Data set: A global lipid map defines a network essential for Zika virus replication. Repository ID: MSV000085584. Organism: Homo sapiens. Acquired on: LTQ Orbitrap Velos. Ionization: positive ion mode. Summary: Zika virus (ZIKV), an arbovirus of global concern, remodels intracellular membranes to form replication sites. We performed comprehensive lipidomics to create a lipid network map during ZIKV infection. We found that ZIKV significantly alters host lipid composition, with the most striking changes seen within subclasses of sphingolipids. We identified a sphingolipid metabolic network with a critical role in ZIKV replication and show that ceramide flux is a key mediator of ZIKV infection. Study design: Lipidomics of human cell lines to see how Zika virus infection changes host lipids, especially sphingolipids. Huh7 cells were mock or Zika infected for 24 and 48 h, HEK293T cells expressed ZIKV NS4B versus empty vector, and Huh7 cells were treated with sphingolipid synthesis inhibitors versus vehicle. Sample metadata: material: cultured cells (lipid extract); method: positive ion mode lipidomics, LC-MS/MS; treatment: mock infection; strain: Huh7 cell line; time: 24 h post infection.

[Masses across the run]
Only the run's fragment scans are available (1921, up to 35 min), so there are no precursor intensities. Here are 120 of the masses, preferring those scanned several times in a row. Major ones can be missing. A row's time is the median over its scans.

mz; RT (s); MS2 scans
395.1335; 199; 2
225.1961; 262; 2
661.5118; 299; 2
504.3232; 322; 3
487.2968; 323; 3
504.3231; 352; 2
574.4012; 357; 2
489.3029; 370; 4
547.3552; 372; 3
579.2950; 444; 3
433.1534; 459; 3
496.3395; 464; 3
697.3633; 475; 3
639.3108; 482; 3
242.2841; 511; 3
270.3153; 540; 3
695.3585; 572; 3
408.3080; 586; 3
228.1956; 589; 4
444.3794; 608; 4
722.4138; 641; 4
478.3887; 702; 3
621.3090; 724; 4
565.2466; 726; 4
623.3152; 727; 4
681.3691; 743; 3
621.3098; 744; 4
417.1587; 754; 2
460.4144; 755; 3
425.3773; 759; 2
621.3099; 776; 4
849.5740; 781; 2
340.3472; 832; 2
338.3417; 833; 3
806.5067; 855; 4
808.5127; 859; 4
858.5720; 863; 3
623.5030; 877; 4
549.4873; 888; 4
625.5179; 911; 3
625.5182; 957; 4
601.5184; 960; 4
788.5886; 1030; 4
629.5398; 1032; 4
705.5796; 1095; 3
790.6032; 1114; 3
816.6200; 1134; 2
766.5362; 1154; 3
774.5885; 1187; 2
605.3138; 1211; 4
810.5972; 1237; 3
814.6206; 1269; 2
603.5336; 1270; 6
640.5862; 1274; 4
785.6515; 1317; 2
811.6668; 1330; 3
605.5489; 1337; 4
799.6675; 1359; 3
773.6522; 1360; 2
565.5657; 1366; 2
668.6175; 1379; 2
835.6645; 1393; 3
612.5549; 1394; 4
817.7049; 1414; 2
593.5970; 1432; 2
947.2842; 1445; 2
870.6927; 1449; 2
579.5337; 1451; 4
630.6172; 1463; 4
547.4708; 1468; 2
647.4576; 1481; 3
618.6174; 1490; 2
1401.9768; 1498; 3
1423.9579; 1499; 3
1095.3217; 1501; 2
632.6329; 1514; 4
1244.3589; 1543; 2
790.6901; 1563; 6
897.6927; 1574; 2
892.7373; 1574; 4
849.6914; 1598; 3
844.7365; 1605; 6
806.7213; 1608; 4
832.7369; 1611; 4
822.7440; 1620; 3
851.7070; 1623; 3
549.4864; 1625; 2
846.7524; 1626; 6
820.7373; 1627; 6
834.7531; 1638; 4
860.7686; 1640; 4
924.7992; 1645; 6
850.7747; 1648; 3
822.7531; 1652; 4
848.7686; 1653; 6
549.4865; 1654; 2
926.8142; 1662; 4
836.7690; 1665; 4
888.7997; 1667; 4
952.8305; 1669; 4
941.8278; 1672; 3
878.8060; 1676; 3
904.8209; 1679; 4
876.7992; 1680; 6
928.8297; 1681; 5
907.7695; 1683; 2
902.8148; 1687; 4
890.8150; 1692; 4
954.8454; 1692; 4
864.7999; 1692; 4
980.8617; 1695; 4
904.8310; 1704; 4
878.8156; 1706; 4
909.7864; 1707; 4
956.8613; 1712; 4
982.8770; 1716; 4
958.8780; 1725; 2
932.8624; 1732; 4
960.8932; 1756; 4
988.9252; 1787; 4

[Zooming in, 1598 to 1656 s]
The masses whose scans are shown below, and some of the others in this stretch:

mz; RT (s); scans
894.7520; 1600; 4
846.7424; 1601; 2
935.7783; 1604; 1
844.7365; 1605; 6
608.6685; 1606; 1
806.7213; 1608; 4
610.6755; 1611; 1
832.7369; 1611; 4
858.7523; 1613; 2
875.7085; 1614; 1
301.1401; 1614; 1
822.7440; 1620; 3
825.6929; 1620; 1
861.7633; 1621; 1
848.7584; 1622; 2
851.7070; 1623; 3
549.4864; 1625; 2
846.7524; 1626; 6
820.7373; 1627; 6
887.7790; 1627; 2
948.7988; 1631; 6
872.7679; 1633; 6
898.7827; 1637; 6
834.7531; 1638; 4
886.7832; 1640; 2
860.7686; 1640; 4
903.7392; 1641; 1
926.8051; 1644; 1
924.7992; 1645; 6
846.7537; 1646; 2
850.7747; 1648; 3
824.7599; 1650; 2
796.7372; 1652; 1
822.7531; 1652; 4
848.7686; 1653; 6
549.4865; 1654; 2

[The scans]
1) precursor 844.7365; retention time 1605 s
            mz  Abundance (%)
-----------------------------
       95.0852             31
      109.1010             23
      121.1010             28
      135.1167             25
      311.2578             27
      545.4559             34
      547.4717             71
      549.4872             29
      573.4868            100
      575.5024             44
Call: [M+NH4]+ of TG 50:4, C53H94O6 (rule-based lipid annotation). Only the total of carbons and double bonds is known.
Peaks:
95.0852 C7H11+
109.1010 C8H13+
121.1010 C9H13+
135.1167 C10H15+
311.2578 C19H35O3+
545.4559 C35H61O4+
547.4717 C35H63O4+
549.4872 C35H65O4+
573.4868 C37H65O4+
575.5024 C37H67O4+

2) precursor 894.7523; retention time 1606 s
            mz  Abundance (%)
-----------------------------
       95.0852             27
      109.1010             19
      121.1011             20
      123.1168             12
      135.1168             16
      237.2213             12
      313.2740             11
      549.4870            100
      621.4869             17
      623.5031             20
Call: [M+NH4]+ of TG 54:7, C57H96O6 (rule-based lipid annotation). Only the total of carbons and double bonds is known.
Peaks:
95.0852 C7H11+
109.1010 C8H13+
121.1011 C9H13+
123.1168 C9H15+
135.1168 C10H15+
237.2213 C16H29O+
313.2740 C19H37O3+
549.4870 C35H65O4+
621.4869 C41H65O4+
623.5031 C41H67O4+

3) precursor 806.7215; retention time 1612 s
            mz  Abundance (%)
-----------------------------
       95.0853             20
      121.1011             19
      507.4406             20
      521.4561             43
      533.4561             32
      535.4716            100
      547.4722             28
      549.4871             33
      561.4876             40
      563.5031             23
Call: triacylglycerol; TG 47:2; C50H92O6; [M+NH4]+.
Peaks:
95.0853 C7H11+
121.1011 C9H13+
507.4406 C32H59O4+
521.4561 C33H61O4+
533.4561 C34H61O4+
535.4716 C34H63O4+
547.4722 C35H63O4+
549.4871 C35H65O4+
561.4876 C36H65O4+
563.5031 C36H67O4+

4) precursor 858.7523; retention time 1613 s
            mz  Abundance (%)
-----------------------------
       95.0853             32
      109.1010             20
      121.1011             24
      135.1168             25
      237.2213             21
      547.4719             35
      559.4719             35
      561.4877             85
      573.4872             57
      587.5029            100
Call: Lipid: TG 51:4 (C54H96O6, [M+NH4]+). Sum composition; the individual chains are not resolved.
Peaks:
95.0853 C7H11+
109.1010 C8H13+
121.1011 C9H13+
135.1168 C10H15+
237.2213 C16H29O+
547.4719 C35H63O4+
559.4719 C36H63O4+
561.4877 C36H65O4+
573.4872 C37H65O4+
587.5029 C38H67O4+

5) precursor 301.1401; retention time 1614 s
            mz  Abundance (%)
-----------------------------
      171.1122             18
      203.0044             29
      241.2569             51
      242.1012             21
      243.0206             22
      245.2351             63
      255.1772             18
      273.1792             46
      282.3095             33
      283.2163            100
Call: Ion formula probably C16H22NaO4+. This scan alone may not settle the call.

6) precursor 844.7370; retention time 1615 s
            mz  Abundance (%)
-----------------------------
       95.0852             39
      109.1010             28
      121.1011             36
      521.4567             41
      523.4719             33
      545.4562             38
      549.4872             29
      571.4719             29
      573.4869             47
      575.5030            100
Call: Level 3: TG 50:4 | C53H94O6 | [M+NH4]+.
Peaks:
95.0852 C7H11+
109.1010 C8H13+
121.1011 C9H13+
521.4567 C33H61O4+
523.4719 C33H63O4+
545.4562 C35H61O4+
549.4872 C35H65O4+
571.4719 C37H63O4+
573.4869 C37H65O4+
575.5030 C37H67O4+

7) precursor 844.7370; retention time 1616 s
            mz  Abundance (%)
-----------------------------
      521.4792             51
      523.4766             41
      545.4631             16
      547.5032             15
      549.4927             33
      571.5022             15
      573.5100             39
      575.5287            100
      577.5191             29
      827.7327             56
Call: The ion is C53H98NO6+. Estimated probability 0.91.
Peaks:
573.5100 C34H69O6+
575.5287 C37H69NO3+•
577.5191 C37H69O4+
827.7327 C53H97NO5+•

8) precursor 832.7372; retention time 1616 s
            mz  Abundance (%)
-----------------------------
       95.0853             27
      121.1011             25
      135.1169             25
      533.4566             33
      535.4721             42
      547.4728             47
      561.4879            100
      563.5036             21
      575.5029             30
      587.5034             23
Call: Lipid: TG 49:3 (C52H94O6, [M+NH4]+).
Peaks:
95.0853 C7H11+
121.1011 C9H13+
135.1169 C10H15+
533.4566 C34H61O4+
535.4721 C34H63O4+
547.4728 C35H63O4+
561.4879 C36H65O4+
563.5036 C36H67O4+
575.5029 C37H67O4+
587.5034 C38H67O4+

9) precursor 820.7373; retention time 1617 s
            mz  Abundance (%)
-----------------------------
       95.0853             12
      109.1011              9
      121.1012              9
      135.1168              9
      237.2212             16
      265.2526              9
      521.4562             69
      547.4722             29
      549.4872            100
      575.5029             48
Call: Level 3: TG 48:2 | C51H94O6 | [M+NH4]+. Sum composition; the individual chains are not resolved.
Peaks:
95.0853 C7H11+
109.1011 C8H13+
121.1012 C9H13+
135.1168 C10H15+
237.2212 C16H29O+
265.2526 C18H33O+
521.4562 C33H61O4+
547.4722 C35H63O4+
549.4872 C35H65O4+
575.5029 C37H67O4+

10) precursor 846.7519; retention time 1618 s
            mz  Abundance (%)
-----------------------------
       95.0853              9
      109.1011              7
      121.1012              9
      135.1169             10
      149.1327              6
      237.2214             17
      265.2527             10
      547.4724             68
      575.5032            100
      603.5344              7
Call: Level 3: TG 50:3 | C53H96O6 | [M+NH4]+.
Peaks:
95.0853 C7H11+
109.1011 C8H13+
121.1012 C9H13+
135.1169 C10H15+
149.1327 C11H17+
237.2214 C16H29O+
265.2527 C18H33O+
547.4724 C35H63O4+
575.5032 C37H67O4+
603.5344 C39H71O4+

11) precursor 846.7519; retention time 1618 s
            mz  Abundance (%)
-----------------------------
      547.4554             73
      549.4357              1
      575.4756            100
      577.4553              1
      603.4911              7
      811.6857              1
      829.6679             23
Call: The ion is C53H100NO6+. This scan alone may not settle the call. Some main peaks are unassigned, so the spectrum may be mixed.

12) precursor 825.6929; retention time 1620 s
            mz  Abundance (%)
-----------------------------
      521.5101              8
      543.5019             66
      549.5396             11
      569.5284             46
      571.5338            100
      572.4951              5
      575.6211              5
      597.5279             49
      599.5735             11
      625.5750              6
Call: The ion is C51H94NaO6+. This scan alone may not settle the call.

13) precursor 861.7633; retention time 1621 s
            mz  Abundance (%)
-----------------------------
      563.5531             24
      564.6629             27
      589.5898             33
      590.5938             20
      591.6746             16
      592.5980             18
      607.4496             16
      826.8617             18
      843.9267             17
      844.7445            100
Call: Ion formula probably C53H101N2O6+. This ion alone may not settle the call.

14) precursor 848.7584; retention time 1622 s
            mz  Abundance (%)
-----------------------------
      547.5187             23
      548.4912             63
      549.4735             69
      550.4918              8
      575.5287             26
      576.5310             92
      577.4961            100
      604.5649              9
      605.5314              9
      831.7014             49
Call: Ion formula probably C53H100NO6+. The selected precursor is its M+2 isotope peak.

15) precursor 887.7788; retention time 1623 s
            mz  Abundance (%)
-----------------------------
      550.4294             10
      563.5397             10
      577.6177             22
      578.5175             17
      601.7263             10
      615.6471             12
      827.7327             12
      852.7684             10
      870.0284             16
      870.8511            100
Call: The ion is C55H103N2O6+. This ion alone may not settle the call.

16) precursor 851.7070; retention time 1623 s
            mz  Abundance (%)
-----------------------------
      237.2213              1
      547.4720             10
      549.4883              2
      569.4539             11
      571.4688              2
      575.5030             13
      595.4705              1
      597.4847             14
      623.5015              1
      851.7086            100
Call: Elutes with scan 10, and together they fit one molecule, C53H96O6, as [M+NH4]+ there and [M+Na]+ here. That would make the ion C53H96NaO6+.
Peaks:
237.2213 C16H29O+
547.4720 C35H63O4+
549.4883 C35H65O4+
569.4539 C35H62NaO4+
571.4688 C35H64NaO4+
575.5030 C37H67O4+
595.4705 C37H64NaO4+
597.4847 C37H66NaO4+
623.5015 C39H68NaO4+
851.7086 C53H96NaO6+ precursor

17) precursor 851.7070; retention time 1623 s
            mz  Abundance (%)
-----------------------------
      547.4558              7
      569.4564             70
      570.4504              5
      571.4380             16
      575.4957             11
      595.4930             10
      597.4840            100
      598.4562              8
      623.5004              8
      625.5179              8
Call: Appears at about the same time as scan 10, and together they fit one molecule, C53H96O6, as [M+NH4]+ there and [M+Na]+ here. So this ion is probably C53H96NaO6+.
Peaks:
569.4564 C37H61O4+
595.4930 C36H67O6+
597.4840 C37H66NaO4+
623.5004 C39H68NaO4+

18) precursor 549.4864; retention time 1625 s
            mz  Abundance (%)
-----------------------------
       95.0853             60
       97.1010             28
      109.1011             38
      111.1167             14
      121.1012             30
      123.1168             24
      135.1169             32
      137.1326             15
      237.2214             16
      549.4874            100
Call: The ion is C35H65O4+. Estimated probability 0.99.
Peaks:
95.0853 C7H11+
97.1010 C7H13+
109.1011 C8H13+
111.1167 C8H15+
121.1012 C9H13+
123.1168 C9H15+
135.1169 C10H15+
137.1326 C10H17+
237.2214 C16H29O+
549.4874 C35H65O4+ precursor

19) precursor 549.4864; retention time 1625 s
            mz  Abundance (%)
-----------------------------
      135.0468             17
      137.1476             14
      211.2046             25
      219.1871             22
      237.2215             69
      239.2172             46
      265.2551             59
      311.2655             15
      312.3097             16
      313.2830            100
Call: Ion formula probably C35H65O4+.

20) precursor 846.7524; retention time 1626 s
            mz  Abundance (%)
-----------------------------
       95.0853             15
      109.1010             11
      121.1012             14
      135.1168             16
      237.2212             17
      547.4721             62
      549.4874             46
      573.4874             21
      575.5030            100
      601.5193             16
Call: Lipid: TG 50:3 (C53H96O6, [M+NH4]+). Only the total of carbons and double bonds is known.
Peaks:
95.0853 C7H11+
109.1010 C8H13+
121.1012 C9H13+
135.1168 C10H15+
237.2212 C16H29O+
547.4721 C35H63O4+
549.4874 C35H65O4+
573.4874 C37H65O4+
575.5030 C37H67O4+
601.5193 C39H69O4+

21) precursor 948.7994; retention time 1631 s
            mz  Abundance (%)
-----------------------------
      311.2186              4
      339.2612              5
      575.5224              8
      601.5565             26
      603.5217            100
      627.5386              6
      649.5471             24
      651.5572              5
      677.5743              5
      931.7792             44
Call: The ion is C61H106NO6+. Estimated probability 0.93. Class: Glycerolipids.
Peaks:
575.5224 C34H71O6+
601.5565 C40H73O3+
603.5217 C38H69NO4+•
651.5572 C40H75O6+

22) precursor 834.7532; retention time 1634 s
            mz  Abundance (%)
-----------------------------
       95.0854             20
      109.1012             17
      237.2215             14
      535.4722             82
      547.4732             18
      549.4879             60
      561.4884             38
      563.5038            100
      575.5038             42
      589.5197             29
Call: Level 3: TG 49:2 | C52H96O6 | [M+NH4]+.
Peaks:
95.0854 C7H11+
109.1012 C8H13+
237.2215 C16H29O+
535.4722 C34H63O4+
547.4732 C35H63O4+
549.4879 C35H65O4+
561.4884 C36H65O4+
563.5038 C36H67O4+
575.5038 C37H67O4+
589.5197 C38H69O4+

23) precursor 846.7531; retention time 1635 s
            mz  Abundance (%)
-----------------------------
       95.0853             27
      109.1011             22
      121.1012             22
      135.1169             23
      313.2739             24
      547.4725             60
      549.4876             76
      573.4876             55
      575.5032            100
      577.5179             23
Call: Level 3: TG 50:3 | C53H96O6 | [M+NH4]+. Only the total of carbons and double bonds is known.
Peaks:
95.0853 C7H11+
109.1011 C8H13+
121.1012 C9H13+
135.1169 C10H15+
313.2739 C19H37O3+
547.4725 C35H63O4+
549.4876 C35H65O4+
573.4876 C37H65O4+
575.5032 C37H67O4+
577.5179 C37H69O4+

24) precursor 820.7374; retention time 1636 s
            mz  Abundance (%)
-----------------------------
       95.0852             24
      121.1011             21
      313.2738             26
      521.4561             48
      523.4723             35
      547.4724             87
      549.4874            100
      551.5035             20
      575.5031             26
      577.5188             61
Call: Lipid: TG 48:2 (C51H94O6, [M+NH4]+). Sum composition; the individual chains are not resolved.
Peaks:
95.0852 C7H11+
121.1011 C9H13+
313.2738 C19H37O3+
521.4561 C33H61O4+
523.4723 C33H63O4+
547.4724 C35H63O4+
549.4874 C35H65O4+
551.5035 C35H67O4+
575.5031 C37H67O4+
577.5188 C37H69O4+

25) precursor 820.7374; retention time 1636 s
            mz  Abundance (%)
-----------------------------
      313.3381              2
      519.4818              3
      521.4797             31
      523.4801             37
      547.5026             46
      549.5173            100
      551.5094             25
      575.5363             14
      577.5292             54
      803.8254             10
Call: Ion formula probably C51H98NO6+.

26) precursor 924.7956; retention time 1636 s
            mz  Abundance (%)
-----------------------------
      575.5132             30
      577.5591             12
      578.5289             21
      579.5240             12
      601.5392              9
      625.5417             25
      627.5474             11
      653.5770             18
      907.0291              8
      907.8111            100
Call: Ion formula probably C59H106NO6+. This scan alone may not settle the call.

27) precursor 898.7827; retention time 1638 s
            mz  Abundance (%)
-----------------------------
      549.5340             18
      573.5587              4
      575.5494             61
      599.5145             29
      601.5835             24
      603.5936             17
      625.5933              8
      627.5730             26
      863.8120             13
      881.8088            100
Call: Ion formula probably C57H104NO6+.

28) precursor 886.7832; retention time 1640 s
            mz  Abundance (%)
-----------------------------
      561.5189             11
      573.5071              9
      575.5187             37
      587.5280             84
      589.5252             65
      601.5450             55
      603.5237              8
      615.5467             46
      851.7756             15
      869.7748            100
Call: The ion is C56H104NO6+.

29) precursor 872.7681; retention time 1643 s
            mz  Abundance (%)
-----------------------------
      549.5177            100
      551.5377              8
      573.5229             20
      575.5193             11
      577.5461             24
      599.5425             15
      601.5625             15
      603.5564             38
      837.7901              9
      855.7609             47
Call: Ion formula probably C55H102NO6+.

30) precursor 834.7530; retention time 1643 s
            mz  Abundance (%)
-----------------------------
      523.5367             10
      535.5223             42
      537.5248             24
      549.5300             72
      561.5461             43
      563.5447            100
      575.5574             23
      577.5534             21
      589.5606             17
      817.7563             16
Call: Ion formula probably C52H100NO6+.

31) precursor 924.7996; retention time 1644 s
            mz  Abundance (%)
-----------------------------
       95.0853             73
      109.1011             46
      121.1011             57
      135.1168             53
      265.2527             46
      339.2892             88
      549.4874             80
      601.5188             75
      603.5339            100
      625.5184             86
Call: [M+NH4]+ of TG 56:6, C59H102O6 (rule-based lipid annotation). Sum composition; the individual chains are not resolved.
Peaks:
95.0853 C7H11+
109.1011 C8H13+
121.1011 C9H13+
135.1168 C10H15+
265.2527 C18H33O+
339.2892 C21H39O3+
549.4874 C35H65O4+
601.5188 C39H69O4+
603.5339 C39H71O4+
625.5184 C41H69O4+

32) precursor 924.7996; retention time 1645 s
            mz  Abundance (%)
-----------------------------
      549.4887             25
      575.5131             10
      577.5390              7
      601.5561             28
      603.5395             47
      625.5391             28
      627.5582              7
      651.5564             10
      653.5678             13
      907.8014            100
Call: The ion is C59H106NO6+. This scan alone may not settle the call. Estimated probability 0.96.
Peaks:
549.4887 C35H65O4+
601.5561 C40H73O3+
625.5391 C38H73O6+
651.5564 C40H75O6+
907.8014 C59H105NO5+•

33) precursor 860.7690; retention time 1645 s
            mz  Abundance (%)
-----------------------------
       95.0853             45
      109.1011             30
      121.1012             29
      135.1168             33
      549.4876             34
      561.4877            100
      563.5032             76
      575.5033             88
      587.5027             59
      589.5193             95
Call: Lipid: TG 51:3 (C54H98O6, [M+NH4]+). Only the total of carbons and double bonds is known.
Peaks:
95.0853 C7H11+
109.1011 C8H13+
121.1012 C9H13+
135.1168 C10H15+
549.4876 C35H65O4+
561.4877 C36H65O4+
563.5032 C36H67O4+
575.5033 C37H67O4+
587.5027 C38H67O4+
589.5193 C38H69O4+

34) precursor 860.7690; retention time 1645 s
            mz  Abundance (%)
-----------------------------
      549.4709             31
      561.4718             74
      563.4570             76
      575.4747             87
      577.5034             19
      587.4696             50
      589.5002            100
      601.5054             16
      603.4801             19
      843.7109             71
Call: Ion formula probably C54H102NO6+. Some main peaks are unassigned, so the spectrum may be mixed.

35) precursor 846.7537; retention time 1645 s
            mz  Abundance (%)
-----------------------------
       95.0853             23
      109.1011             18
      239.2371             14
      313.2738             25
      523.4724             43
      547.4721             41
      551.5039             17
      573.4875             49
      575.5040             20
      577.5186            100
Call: [M+NH4]+ of TG 50:3, C53H96O6 (rule-based lipid annotation).
Peaks:
95.0853 C7H11+
109.1011 C8H13+
239.2371 C16H31O+
313.2738 C19H37O3+
523.4724 C33H63O4+
547.4721 C35H63O4+
551.5039 C35H67O4+
573.4875 C37H65O4+
575.5040 C37H67O4+
577.5186 C37H69O4+

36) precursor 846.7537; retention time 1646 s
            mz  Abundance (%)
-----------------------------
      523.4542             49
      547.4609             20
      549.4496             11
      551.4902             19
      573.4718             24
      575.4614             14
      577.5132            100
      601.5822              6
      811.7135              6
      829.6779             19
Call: The ion is C53H100NO6+. This scan alone may not settle the call. Some main peaks are unassigned, so the spectrum may be mixed.

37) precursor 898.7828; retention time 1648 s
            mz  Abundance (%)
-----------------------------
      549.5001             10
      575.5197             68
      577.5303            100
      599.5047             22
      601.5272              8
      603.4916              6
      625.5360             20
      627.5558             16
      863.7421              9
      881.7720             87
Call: Ion formula probably C57H104NO6+.

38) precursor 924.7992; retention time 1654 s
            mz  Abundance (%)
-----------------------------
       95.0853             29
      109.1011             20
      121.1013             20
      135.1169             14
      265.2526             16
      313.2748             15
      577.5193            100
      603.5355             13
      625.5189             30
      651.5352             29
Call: Level 3: TG 56:6 | C59H102O6 | [M+NH4]+.
Peaks:
95.0853 C7H11+
109.1011 C8H13+
121.1013 C9H13+
135.1169 C10H15+
265.2526 C18H33O+
577.5193 C37H69O4+
603.5355 C39H71O4+
625.5189 C41H69O4+
651.5352 C43H71O4+

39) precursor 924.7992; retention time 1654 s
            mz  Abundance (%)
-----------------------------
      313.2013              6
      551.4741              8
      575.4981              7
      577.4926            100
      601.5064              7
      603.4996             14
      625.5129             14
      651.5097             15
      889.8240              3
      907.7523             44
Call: Ion formula probably C59H106NO6+.

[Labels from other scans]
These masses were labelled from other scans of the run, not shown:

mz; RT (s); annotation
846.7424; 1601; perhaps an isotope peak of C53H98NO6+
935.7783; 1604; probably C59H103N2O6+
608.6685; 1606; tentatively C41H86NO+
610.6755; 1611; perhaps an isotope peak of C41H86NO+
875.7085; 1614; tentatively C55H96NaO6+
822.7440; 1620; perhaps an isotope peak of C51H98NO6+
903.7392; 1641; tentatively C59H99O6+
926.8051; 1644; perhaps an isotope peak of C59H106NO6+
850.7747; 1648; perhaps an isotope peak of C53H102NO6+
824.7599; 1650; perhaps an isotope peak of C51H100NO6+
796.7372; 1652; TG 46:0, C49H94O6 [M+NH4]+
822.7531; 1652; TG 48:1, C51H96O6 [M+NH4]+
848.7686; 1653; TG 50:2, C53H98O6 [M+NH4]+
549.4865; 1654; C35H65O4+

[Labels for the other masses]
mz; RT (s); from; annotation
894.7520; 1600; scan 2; TG 54:7, C57H96O6 [M+NH4]+
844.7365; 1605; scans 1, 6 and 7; TG 50:4, C53H94O6 [M+NH4]+
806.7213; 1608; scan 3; TG 47:2, C50H92O6 [M+NH4]+
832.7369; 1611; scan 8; TG 49:3, C52H94O6 [M+NH4]+
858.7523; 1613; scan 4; TG 51:4, C54H96O6 [M+NH4]+
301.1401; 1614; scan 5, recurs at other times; tentatively C16H22NaO4+ (perhaps background, or a peak's tail)
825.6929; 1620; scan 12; probably C51H94NaO6+
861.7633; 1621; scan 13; tentatively C53H101N2O6+
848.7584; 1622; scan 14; perhaps an isotope peak of C53H100NO6+
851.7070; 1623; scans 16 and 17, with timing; probably [M+Na]+ of the molecule that gives 846.7524 (TG 50:3)
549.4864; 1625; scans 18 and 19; C35H65O4+
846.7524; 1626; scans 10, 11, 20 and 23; TG 50:3, C53H96O6 [M+NH4]+
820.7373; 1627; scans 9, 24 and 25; TG 48:2, C51H94O6 [M+NH4]+
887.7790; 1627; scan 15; probably C55H103N2O6+
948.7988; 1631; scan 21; C61H106NO6+
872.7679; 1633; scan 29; tentatively C55H102NO6+
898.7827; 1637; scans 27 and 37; tentatively C57H104NO6+
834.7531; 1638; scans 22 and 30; TG 49:2, C52H96O6 [M+NH4]+
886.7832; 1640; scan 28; probably C56H104NO6+
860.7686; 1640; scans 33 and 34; TG 51:3, C54H98O6 [M+NH4]+
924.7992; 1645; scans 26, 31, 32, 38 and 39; TG 56:6, C59H102O6 [M+NH4]+
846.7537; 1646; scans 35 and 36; TG 50:3, C53H96O6 [M+NH4]+

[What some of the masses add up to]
- At 1626 s, 2 masses probably come from one molecule, TG 50:3 (C53H96O6): 846.7524 [M+NH4]+ and 851.7070 [M+Na]+.